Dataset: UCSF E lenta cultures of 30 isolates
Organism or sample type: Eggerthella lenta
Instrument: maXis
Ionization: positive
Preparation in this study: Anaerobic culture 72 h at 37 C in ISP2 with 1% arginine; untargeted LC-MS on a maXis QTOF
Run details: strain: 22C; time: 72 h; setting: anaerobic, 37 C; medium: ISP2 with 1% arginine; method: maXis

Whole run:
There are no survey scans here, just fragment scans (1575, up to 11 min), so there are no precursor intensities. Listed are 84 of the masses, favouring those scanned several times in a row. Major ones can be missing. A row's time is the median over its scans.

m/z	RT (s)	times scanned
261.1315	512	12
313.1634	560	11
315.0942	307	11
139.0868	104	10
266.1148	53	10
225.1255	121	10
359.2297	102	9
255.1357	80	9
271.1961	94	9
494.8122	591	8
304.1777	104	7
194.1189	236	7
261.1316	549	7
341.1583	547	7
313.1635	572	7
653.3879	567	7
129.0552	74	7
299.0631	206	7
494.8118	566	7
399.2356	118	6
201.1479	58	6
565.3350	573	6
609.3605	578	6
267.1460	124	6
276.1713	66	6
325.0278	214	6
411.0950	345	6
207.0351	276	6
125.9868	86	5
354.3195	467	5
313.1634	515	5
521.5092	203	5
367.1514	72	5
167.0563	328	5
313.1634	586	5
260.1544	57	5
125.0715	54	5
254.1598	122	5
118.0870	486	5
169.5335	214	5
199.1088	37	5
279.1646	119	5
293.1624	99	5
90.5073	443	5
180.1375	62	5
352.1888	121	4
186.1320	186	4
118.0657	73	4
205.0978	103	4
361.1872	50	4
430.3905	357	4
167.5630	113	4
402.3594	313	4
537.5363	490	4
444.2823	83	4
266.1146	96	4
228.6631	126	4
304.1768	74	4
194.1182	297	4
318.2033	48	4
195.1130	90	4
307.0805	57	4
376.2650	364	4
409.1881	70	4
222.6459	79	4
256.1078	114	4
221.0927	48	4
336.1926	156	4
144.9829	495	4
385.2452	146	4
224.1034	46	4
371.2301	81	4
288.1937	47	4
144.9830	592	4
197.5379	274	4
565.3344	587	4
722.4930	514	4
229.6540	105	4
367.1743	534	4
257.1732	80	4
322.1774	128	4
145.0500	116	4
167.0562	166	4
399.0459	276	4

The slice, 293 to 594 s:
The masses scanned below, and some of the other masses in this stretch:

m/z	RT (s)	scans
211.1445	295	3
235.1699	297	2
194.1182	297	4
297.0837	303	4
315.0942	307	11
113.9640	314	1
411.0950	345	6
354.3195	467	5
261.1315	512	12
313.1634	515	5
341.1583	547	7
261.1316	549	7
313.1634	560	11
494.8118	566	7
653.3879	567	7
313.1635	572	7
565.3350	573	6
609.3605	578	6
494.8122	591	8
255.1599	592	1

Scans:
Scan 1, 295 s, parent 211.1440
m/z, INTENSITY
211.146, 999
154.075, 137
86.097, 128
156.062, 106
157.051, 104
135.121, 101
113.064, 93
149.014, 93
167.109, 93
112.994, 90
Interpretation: Tentative composition C11H19N2O2+.

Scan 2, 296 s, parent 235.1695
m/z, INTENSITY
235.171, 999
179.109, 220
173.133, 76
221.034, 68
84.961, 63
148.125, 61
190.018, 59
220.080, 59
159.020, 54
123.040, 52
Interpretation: Ion C15H23O2+, likely [M+H]+ of C15H22O2; structure open.

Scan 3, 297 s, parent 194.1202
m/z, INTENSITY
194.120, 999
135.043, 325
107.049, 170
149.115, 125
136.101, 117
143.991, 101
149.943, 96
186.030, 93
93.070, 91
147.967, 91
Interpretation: Not annotated.

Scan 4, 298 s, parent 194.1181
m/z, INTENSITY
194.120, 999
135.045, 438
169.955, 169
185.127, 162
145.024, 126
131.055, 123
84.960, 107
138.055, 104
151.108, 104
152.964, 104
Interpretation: Losses from the precursor: C4H8 to 138.055, C3H9N to 135.045.

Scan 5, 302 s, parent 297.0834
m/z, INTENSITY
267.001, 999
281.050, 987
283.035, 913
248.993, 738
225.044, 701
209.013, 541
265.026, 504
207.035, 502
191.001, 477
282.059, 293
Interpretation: Likely siloxane background ion. This scan alone may not settle the call.

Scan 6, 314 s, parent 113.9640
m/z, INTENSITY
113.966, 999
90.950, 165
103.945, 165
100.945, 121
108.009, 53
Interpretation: Likely inorganic or metal-containing ion.

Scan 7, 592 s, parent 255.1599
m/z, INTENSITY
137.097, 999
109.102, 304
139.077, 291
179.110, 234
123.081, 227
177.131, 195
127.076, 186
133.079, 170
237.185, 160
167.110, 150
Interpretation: Ion formula C14H23O4+; adduct and structure open. This scan alone may not settle the call. Much of the strong signal is not assigned to this ion.

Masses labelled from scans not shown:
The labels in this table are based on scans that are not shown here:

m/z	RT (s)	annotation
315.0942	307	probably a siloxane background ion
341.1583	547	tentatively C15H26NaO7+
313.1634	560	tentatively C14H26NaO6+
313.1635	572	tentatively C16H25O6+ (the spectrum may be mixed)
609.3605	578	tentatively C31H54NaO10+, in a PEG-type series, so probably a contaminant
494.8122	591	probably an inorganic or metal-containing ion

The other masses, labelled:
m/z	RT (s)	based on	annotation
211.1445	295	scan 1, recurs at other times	tentatively C11H19N2O2+ (perhaps background, or a peak's tail)
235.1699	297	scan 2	probably C15H22O2 [M+H]+
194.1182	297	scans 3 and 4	unlabelled
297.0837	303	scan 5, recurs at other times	probably a siloxane background ion (perhaps background, or a peak's tail)
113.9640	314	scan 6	probably an inorganic or metal-containing ion
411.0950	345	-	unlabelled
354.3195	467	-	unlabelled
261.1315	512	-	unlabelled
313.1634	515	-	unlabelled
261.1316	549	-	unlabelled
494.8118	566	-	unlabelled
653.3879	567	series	likely a PEG-type polymer or detergent, in a series with steps of C2H4O
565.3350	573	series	likely a PEG-type polymer or detergent, in a series with steps of C2H4O
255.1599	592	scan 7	probably C14H23O4+ (the spectrum may be mixed)